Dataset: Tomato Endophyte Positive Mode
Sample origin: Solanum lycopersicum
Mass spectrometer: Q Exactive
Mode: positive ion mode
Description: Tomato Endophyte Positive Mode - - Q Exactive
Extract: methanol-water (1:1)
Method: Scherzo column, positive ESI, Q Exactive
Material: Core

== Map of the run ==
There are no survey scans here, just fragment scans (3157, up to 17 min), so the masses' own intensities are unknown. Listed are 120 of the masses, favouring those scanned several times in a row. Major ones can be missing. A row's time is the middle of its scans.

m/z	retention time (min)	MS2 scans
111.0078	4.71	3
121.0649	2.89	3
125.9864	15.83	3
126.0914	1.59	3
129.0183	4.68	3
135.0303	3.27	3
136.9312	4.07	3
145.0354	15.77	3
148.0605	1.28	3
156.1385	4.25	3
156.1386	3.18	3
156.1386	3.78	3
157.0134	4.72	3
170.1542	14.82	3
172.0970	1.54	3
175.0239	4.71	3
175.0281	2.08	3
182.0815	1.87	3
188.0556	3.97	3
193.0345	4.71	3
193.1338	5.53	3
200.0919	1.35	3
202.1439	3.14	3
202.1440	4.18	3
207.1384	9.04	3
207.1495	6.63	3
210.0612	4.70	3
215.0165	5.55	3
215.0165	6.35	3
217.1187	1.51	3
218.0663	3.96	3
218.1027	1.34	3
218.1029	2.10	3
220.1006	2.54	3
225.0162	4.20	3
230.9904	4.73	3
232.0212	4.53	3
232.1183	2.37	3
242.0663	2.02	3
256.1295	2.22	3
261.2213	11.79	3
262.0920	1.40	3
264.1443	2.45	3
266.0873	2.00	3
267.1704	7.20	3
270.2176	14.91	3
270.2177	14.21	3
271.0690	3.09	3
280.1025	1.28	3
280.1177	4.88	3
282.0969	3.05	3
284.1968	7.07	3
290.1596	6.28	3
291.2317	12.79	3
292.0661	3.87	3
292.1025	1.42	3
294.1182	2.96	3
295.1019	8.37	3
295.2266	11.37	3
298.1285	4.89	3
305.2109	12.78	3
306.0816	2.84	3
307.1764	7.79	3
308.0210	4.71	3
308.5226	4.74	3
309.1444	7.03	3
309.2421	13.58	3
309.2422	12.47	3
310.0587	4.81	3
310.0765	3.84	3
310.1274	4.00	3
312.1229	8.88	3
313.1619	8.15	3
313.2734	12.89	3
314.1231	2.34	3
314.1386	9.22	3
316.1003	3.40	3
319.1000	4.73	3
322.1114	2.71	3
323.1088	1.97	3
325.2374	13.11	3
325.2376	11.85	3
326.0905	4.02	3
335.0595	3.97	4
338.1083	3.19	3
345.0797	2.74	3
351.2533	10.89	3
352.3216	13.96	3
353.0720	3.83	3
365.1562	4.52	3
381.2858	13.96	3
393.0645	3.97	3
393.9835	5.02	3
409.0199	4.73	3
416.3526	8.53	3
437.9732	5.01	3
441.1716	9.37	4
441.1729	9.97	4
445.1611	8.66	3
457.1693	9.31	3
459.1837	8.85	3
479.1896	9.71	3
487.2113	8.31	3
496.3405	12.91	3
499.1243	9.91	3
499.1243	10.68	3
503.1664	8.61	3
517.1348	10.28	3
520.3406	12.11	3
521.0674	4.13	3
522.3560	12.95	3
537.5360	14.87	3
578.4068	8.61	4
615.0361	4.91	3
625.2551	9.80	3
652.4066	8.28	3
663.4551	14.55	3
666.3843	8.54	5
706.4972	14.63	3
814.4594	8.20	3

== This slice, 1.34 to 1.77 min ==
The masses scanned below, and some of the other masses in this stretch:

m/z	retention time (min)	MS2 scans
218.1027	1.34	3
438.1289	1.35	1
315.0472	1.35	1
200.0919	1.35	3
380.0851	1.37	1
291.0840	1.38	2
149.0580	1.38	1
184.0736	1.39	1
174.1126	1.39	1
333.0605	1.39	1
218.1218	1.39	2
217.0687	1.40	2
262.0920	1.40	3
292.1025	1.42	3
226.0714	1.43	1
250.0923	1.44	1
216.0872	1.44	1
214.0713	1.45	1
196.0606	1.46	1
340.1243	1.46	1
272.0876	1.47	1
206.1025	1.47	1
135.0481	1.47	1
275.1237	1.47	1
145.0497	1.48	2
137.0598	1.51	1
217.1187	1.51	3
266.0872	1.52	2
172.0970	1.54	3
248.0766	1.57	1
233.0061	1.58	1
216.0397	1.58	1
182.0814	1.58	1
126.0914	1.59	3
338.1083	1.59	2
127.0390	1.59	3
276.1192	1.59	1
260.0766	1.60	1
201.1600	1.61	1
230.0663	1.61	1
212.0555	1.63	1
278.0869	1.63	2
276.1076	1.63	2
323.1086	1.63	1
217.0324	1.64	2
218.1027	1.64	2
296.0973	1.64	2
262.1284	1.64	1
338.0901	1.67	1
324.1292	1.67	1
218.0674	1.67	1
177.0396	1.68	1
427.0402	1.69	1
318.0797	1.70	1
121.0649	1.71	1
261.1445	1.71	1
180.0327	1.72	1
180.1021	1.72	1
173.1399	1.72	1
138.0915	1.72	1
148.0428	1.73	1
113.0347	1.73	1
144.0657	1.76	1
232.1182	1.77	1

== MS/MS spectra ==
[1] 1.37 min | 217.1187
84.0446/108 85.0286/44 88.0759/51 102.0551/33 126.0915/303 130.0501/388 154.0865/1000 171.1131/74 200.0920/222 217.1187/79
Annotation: Fragment formulas: 200.0920 C9H14NO4+, 154.0865 C8H12NO2+, 130.0501 C5H8NO3+, 126.0915 C7H12NO+. Ion C9H17N2O4+, likely [M+H]+ of C9H16N2O4; structure open.
Candidates for C9H16N2O4 [M+H]+, with the chance of each:
  CC(=O)C(C)NC(CCC(N)=O)C(=O)O (in silico) 15%
  5-amino-2-morpholin-4-yl-5-oxopentanoic acid, NC(=O)CCC(C(=O)O)N1CCOCC1 13%
  other 72%

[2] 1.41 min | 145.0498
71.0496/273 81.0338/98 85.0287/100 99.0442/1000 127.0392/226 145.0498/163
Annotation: Assigned product ions: 127.0392 C6H7O3+, 99.0442 C5H7O2+, 85.0287 C4H5O2+, 81.0338 C5H5O+, 71.0496 C4H7O+. Composition C6H9O4+; not identified further.

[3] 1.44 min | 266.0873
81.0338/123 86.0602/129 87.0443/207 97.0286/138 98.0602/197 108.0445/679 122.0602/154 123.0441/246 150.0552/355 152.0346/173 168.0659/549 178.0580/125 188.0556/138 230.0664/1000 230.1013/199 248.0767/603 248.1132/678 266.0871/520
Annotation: Neutral losses: H2O to 248.0767, 2 H2O to 230.0664. Peaks explained: 230.0664 C9H12NO6+, 108.0445 C6H6NO+. Ion C9H16NO8+, likely [M+H]+ of C9H15NO8; structure open.

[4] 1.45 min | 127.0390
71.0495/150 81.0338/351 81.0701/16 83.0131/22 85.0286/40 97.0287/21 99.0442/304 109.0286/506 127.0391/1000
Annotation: Assigned product ions: 109.0286 C6H5O2+, 99.0442 C5H7O2+, 81.0338 C5H5O+, 71.0495 C4H7O+. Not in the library, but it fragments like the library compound (Cc1cc(O)c(C)o1) offset by +13.9793 = +O -H2. Formula C6H6O3, [M+H]+. Reads as CH2 oxidized to a carbonyl. The scaffold is a hypothesis.

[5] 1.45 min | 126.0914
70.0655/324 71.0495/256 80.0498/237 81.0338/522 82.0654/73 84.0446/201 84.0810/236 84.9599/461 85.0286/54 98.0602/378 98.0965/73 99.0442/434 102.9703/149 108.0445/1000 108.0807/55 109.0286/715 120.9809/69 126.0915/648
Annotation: Neutral losses: C2H4 to 98.0602, C2H2O to 84.0810, C2H7N to 81.0338, C2H6O to 80.0498. Ion C7H12NO+, likely [M+H]+ of C7H11NO; structure open.

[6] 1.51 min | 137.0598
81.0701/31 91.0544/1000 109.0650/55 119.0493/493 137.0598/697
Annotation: Fragment formulas: 119.0493 C8H7O+, 109.0650 C7H9O+, 91.0544 C7H7+. Composition C8H9O2+; not identified further.

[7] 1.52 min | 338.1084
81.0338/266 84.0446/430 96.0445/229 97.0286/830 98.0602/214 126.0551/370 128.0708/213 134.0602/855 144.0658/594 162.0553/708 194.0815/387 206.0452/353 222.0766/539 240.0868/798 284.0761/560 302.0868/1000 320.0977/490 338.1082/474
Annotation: Fragment formulas: 302.0868 C12H16NO8+, 240.0868 C11H14NO5+, 134.0602 C8H8NO+, 97.0286 C5H5O2+. Composition C12H20NO10+; not identified further.

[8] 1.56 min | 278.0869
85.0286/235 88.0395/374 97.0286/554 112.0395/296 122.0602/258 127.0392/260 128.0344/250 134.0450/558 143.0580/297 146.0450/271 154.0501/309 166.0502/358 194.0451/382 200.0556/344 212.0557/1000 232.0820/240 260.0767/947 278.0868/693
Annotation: Assigned product ions: 260.0767 C10H14NO7+, 212.0557 C9H10NO5+, 134.0450 C4H8NO4+, 97.0286 C5H5O2+. Composition C10H16NO8+; not identified further.

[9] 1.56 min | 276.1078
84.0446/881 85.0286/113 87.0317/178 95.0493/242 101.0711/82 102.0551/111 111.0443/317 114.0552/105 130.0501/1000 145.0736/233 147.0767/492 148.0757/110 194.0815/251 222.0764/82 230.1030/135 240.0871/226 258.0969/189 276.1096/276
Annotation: Neutral losses: H2O to 258.0969, 2 H2O to 240.0871, CH2O2 to 230.1030, C6H10O4 to 130.0501. Ion formula probably C11H18NO7+. Another ion of the same compound would help confirm this.

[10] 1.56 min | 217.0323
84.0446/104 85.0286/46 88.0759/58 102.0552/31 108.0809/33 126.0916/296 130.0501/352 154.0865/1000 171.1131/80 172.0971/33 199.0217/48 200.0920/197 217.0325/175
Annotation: Assigned ions: 199.0217 C6H8NaO6+, 85.0286 C4H5O2+. Ion C6H10NaO7+, likely [M+Na]+ of C6H10O7; structure open. Some main peaks are unassigned, so the spectrum may be mixed.

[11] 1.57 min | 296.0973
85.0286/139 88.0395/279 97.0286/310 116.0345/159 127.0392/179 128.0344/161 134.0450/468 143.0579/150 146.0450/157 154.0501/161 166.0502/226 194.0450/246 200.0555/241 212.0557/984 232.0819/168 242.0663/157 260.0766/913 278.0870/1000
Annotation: Assigned product ions: 278.0870 C10H16NO8+, 212.0557 C9H10NO5+. Ion C10H18NO9+, likely [M+H]+ of C10H17NO9; structure open.
Candidates for C10H17NO9 [M+H]+, with the chance of each:
  O=C(O)CC(NCC(=O)C(O)C(O)C(O)CO)C(=O)O 27%
  O=C(O)CC(NCC1(O)OC(CO)C(O)C1O)C(=O)O 6%
  other 67%

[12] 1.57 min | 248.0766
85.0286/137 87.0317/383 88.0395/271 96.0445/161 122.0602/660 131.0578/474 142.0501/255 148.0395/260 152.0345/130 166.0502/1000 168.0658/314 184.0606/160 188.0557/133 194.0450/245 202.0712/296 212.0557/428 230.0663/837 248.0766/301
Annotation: Appears at about the same time as scan 3, and the two masses fit one molecule, C9H15NO8, as [M+H]+ there and [M+H-H2O]+ here. That would make the ion C9H14NO7+.

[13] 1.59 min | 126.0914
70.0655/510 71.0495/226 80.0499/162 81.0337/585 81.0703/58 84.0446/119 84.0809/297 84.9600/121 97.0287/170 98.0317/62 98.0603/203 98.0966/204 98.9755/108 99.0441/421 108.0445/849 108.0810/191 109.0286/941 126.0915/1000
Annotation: Neutral losses: CO to 98.0966, C2H4 to 98.0603, C2H2O to 84.0809, C2H7N to 81.0337. Assigned product ions: 81.0337 C5H5O+, 70.0655 C4H8N+. Ion C7H12NO+, likely [M+H]+ of C7H11NO; structure open.

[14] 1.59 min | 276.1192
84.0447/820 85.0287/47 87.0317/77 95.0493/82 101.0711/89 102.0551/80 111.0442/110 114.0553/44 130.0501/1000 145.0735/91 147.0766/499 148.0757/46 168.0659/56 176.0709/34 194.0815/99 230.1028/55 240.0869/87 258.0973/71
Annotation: Peaks explained: 130.0501 C5H8NO3+, 84.0447 C4H6NO+. Composition C10H18N3O6+; not identified further. Class: Carboxylic acids and derivatives.

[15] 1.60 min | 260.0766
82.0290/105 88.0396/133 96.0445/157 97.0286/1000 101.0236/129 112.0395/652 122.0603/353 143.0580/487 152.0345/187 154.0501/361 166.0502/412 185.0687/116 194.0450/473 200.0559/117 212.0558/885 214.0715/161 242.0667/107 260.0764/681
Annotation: Elutes with scan 11, and together they fit one molecule, C10H17NO9, as [M+H]+ there and [M+H-2H2O]+ here. So this ion is probably C10H14NO7+.

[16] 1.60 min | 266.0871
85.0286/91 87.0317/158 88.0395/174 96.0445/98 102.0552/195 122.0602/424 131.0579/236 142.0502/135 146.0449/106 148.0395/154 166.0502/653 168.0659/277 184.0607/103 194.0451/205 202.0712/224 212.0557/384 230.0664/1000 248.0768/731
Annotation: Peaks explained: 248.0768 C9H14NO7+, 230.0664 C9H12NO6+, 166.0502 C8H8NO3+, 122.0602 C7H8NO+. Ion C9H16NO8+, likely [M+H]+ of C9H15NO8; structure open.
Candidates for C9H15NO8 [M+H]+, with the chance of each:
  O=C(O)CC(NCC(=O)C(O)C(O)CO)C(=O)O (in silico) 14%
  O=C(O)CC(NCC1(O)OCC(O)C1O)C(=O)O (in silico) 3%
  other 83%

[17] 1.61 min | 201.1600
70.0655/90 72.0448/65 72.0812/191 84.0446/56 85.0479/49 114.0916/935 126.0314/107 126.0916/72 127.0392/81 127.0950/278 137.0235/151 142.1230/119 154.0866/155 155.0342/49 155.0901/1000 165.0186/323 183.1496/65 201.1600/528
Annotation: Assigned product ions: 142.1230 C8H16NO+, 126.0916 C7H12NO+, 114.0916 C6H12NO+, 72.0812 C4H10N+, 72.0448 C3H6NO+, 70.0655 C4H8N+. Ion C10H21N2O2+, likely [M+H]+ of C10H20N2O2; structure open. Some main peaks are unassigned, so the spectrum may be mixed.

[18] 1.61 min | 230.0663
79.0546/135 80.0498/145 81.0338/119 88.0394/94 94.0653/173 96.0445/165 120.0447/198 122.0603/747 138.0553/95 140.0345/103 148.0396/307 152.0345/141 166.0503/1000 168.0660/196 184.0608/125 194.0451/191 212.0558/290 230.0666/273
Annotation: Fragment formulas: 166.0503 C8H8NO3+, 148.0396 C8H6NO2+, 122.0603 C7H8NO+. Composition C9H12NO6+; not identified further.

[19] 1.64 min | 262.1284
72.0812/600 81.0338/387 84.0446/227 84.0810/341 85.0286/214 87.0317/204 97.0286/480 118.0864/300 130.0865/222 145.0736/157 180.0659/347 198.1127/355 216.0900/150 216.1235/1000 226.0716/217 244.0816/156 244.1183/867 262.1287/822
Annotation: Composition C11H20NO6+; not identified further.
Candidates for C11H21NO7 [M+H-H2O]+, with the chance of each:
  N-(1-Deoxy-1-fructosyl)valine, CC(C)C(NCC1(O)OC(CO)C(O)C1O)C(=O)O 15%
  CC(C)C(NCC(=O)C(O)C(O)C(O)CO)C(=O)O 10%
  N-(1-deoxy-fructopyranos-1-yl)-valine betaine, CC(C)C(NCC1(O)OCC(O)C(O)C1O)C(=O)O 4%
  other 71%

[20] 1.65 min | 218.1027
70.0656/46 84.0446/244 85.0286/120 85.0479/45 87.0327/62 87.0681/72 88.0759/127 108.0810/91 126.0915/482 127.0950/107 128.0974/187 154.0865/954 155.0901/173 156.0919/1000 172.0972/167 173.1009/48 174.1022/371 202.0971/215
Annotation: Neutral losses: CH2O2 to 172.0972, CH2O2 + H2O to 154.0865. Assigned product ions: 172.0972 C8H14NO3+, 154.0865 C8H12NO2+, 126.0915 C7H12NO+, 88.0759 C4H10NO+, 85.0286 C4H5O2+, 84.0446 C4H6NO+. Ion C9H16NO5+, likely [M+H]+ of C9H15NO5; structure open. Class: Carboxylic acids and derivatives.

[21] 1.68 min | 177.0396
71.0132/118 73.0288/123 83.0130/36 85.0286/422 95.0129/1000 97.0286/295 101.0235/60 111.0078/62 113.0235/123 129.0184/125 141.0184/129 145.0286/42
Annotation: Assigned product ions: 95.0129 C5H3O2+, 85.0286 C4H5O2+. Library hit: Ascorbic acid; C6H8O6; [M+H]+; O=C1OC(C(O)CO)C(O)=C1O. The isomer OCC(O)c1oc(O)c(O)c1O fits about as well.

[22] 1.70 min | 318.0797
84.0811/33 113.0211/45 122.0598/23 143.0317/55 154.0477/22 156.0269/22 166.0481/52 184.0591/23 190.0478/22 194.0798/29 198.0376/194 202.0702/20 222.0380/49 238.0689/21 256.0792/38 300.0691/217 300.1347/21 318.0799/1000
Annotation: Comes out with scan 11, and together they fit one molecule, C10H17NO9, as [M+H]+ there and [M+Na]+ here. So this ion is probably C10H17NNaO9+.

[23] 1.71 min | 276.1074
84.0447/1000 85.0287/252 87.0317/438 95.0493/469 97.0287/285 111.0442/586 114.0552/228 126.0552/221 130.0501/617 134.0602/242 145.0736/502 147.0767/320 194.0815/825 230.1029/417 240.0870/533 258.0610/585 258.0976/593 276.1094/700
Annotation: Fragments: 194.0815 C10H12NO3+, 130.0501 C5H8NO3+, 84.0447 C4H6NO+. Formula only (level 4): ion C11H18NO7+; adduct uncertain.

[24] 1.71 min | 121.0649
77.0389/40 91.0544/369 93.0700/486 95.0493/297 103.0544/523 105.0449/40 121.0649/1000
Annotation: Peaks explained: 103.0544 C8H7+, 93.0700 C7H9+, 91.0544 C7H7+. Composition C8H9O+; not identified further.

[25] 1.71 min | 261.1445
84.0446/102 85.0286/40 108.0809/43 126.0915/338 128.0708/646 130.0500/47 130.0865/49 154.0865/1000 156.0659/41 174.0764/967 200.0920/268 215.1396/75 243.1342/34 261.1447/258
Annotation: Fragment formulas: 174.0764 C7H12NO4+, 154.0865 C8H12NO2+, 128.0708 C6H10NO2+. Ion C11H21N2O5+, likely [M+H]+ of C11H20N2O5; structure open.

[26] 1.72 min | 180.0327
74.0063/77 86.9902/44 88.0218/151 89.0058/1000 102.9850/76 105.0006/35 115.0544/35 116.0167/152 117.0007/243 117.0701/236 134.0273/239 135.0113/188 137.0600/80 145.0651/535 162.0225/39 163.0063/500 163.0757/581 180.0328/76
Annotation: Neutral losses: NH3 to 163.0063, CH3NO to 135.0113, CH2O2 to 134.0273, CH2O2 + H2O to 116.0167. Peaks explained: 163.0063 C5H7O4S+, 134.0273 C4H8NO2S+, 117.0007 C4H5O2S+, 89.0058 C3H5OS+. Likely S-carboxymethyl-l-cysteine, NC(CSCC(=O)O)C(=O)O (C5H9NO4S, [M+H]+). Class: Carboxylic acids and derivatives.
Candidates for C5H9NO4S [M+H]+, with the chance of each:
  S-carboxymethyl-l-cysteine, NC(CSCC(=O)O)C(=O)O 79%
  2-amino-3-(2-hydroxyacetyl)sulfanylpropanoic acid, NC(CSC(=O)CO)C(=O)O 10%
  other 11%

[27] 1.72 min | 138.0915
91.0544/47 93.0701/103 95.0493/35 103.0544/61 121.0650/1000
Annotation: Fragment formulas: 121.0650 C8H9O+, 103.0544 C8H7+, 93.0701 C7H9+, 91.0544 C7H7+. Composition C8H12NO+; not identified further.

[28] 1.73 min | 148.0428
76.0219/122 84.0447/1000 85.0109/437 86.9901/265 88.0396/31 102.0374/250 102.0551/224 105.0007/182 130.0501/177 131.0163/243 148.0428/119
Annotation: Fragments: 86.9901 C3H3OS+, 85.0109 C4H5S+, 84.0447 C4H6NO+. Composition C5H10NO2S+; not identified further. Class: Carboxylic acids and derivatives.

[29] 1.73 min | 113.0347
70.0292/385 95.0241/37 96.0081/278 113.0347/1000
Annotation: Neutral losses: NH3 to 96.0081, HNCO to 70.0292. Fragment formulas: 96.0081 C4H2NO2+, 95.0241 C4H3N2O+, 70.0292 C3H4NO+. Likely Uracil, O=c1cc[nH]c(=O)[nH]1 (C4H4N2O2, [M+H]+).
Candidates for C4H4N2O2 [M+H]+, with the chance of each:
  Uracil, O=c1cc[nH]c(=O)[nH]1 79%
  other 21%

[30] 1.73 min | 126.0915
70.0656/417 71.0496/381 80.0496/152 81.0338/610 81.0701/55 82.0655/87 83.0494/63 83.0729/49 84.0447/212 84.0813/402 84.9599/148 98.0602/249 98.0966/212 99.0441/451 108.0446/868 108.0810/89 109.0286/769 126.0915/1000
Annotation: Neutral losses: CO to 98.0966, C2H4 to 98.0602, C2H2O to 84.0813, C2H7N to 81.0338. Assigned product ions: 98.0966 C6H12N+, 98.0602 C5H8NO+, 84.0813 C5H10N+, 81.0338 C5H5O+, 71.0496 C4H7O+, 70.0656 C4H8N+. Ion C7H12NO+, likely [M+H]+ of C7H11NO; structure open.
Candidates for C7H11NO [M+H]+, with the chance of each:
  2-Ethyl-4,5-dimethyloxazole, CCc1nc(C)c(C)o1 6%
  6-Acetyl-2,3,4,5-tetrahydropyridine, CC(=O)C1=NCCCC1 5%
  3-imino-5-methylhex-4-en-2-one, CC(=O)C(=N)C=C(C)C 5%
  6-ethyl-3,5-dihydro-2H-pyridin-4-one, CCC1=NCCC(=O)C1 4%
  5-imino-4-methylhex-3-en-2-one, CC(=N)C(C)=CC(C)=O 3%
  other 77%

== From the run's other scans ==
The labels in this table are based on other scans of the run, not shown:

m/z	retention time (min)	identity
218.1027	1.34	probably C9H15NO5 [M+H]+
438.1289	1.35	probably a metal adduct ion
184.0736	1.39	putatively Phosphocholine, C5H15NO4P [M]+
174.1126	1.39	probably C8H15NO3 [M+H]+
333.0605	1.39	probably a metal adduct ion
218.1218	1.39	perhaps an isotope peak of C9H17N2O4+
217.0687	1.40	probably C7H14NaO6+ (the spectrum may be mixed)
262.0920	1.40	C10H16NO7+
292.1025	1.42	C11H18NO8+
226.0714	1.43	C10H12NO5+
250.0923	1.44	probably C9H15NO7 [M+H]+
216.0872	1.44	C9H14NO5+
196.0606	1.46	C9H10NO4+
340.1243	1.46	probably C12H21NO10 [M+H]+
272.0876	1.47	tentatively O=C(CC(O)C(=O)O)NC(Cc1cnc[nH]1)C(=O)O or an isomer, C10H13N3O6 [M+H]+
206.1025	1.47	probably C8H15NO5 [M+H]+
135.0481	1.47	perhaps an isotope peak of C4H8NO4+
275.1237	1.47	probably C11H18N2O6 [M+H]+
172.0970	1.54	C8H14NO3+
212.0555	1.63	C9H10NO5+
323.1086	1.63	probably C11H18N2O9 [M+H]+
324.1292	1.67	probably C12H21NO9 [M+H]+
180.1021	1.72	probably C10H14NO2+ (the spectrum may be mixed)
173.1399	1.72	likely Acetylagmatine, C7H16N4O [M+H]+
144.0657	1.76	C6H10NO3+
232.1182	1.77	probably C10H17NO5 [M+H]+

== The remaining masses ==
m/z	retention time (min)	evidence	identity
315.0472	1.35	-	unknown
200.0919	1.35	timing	probably [M+H-H2O]+ of the molecule that gives 218.1027 (C9H15NO5)
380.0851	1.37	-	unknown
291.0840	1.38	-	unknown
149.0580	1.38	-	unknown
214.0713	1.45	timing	probably [M+H-2H2O]+ of the molecule that gives 250.0923 (C9H15NO7)
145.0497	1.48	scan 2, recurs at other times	C6H9O4+ (perhaps background, or a peak's tail)
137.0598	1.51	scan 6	C8H9O2+
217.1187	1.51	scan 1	probably C9H16N2O4 [M+H]+
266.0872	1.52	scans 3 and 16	probably C9H15NO8 [M+H]+
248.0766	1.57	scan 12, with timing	probably [M+H-H2O]+ of the molecule that gives 266.0872 (C9H15NO8)
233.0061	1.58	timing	probably [M+K]+ of the molecule that gives 217.0324 (C6H10O7)
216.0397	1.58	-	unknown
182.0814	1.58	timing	probably [M+H-2H2O]+ of the molecule that gives 218.1027 (C9H15NO5)
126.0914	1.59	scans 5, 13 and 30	probably C7H11NO [M+H]+
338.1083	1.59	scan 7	C12H20NO10+
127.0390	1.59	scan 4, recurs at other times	probably C6H6O3 [M+H]+ (perhaps background, or a peak's tail)
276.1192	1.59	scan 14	C10H18N3O6+
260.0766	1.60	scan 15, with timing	probably [M+H-2H2O]+ of the molecule that gives 296.0973 (C10H17NO9)
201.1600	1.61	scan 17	probably C10H20N2O2 [M+H]+ (the spectrum may be mixed)
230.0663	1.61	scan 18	C9H12NO6+
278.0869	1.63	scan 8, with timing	probably [M+H-H2O]+ of the molecule that gives 296.0973 (C10H17NO9)
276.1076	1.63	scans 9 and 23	tentatively C11H18NO7+
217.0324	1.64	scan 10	probably C6H10O7 [M+Na]+ (the spectrum may be mixed)
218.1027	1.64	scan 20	probably C9H15NO5 [M+H]+
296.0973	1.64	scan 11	probably C10H17NO9 [M+H]+
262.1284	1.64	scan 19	C11H20NO6+
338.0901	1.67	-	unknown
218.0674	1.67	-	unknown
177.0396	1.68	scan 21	putatively Ascorbic acid or an isomer, C6H8O6 [M+H]+
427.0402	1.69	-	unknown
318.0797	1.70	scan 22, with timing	probably [M+Na]+ of the molecule that gives 296.0973 (C10H17NO9)
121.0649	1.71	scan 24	C8H9O+
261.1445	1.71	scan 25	probably C11H20N2O5 [M+H]+
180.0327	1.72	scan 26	likely S-carboxymethyl-l-cysteine, C5H9NO4S [M+H]+
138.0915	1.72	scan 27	C8H12NO+
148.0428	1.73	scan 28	C5H10NO2S+
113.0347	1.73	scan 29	likely Uracil, C4H4N2O2 [M+H]+

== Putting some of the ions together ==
- At 1.34 min, 2 masses probably come from one molecule, C9H15NO5: 218.1027 [M+H]+ and 200.0919 [M+H-H2O]+.
- At 1.44 min, 2 masses probably come from one molecule, C9H15NO7: 250.0923 [M+H]+ and 214.0713 [M+H-2H2O]+.
- At 1.52 min, 2 masses probably come from one molecule, C9H15NO8: 266.0872 [M+H]+ and 248.0766 [M+H-H2O]+.
- At 1.64 min, 2 masses probably come from one molecule, C6H10O7: 217.0324 [M+Na]+ and 233.0061 [M+K]+.
- At 1.64 min, 2 masses probably come from one molecule, C9H15NO5: 218.1027 [M+H]+ and 182.0814 [M+H-2H2O]+.
- At 1.64 min, 4 masses probably come from one molecule, C10H17NO9: 296.0973 [M+H]+, 318.0797 [M+Na]+, 278.0869 [M+H-H2O]+ and 260.0766 [M+H-2H2O]+.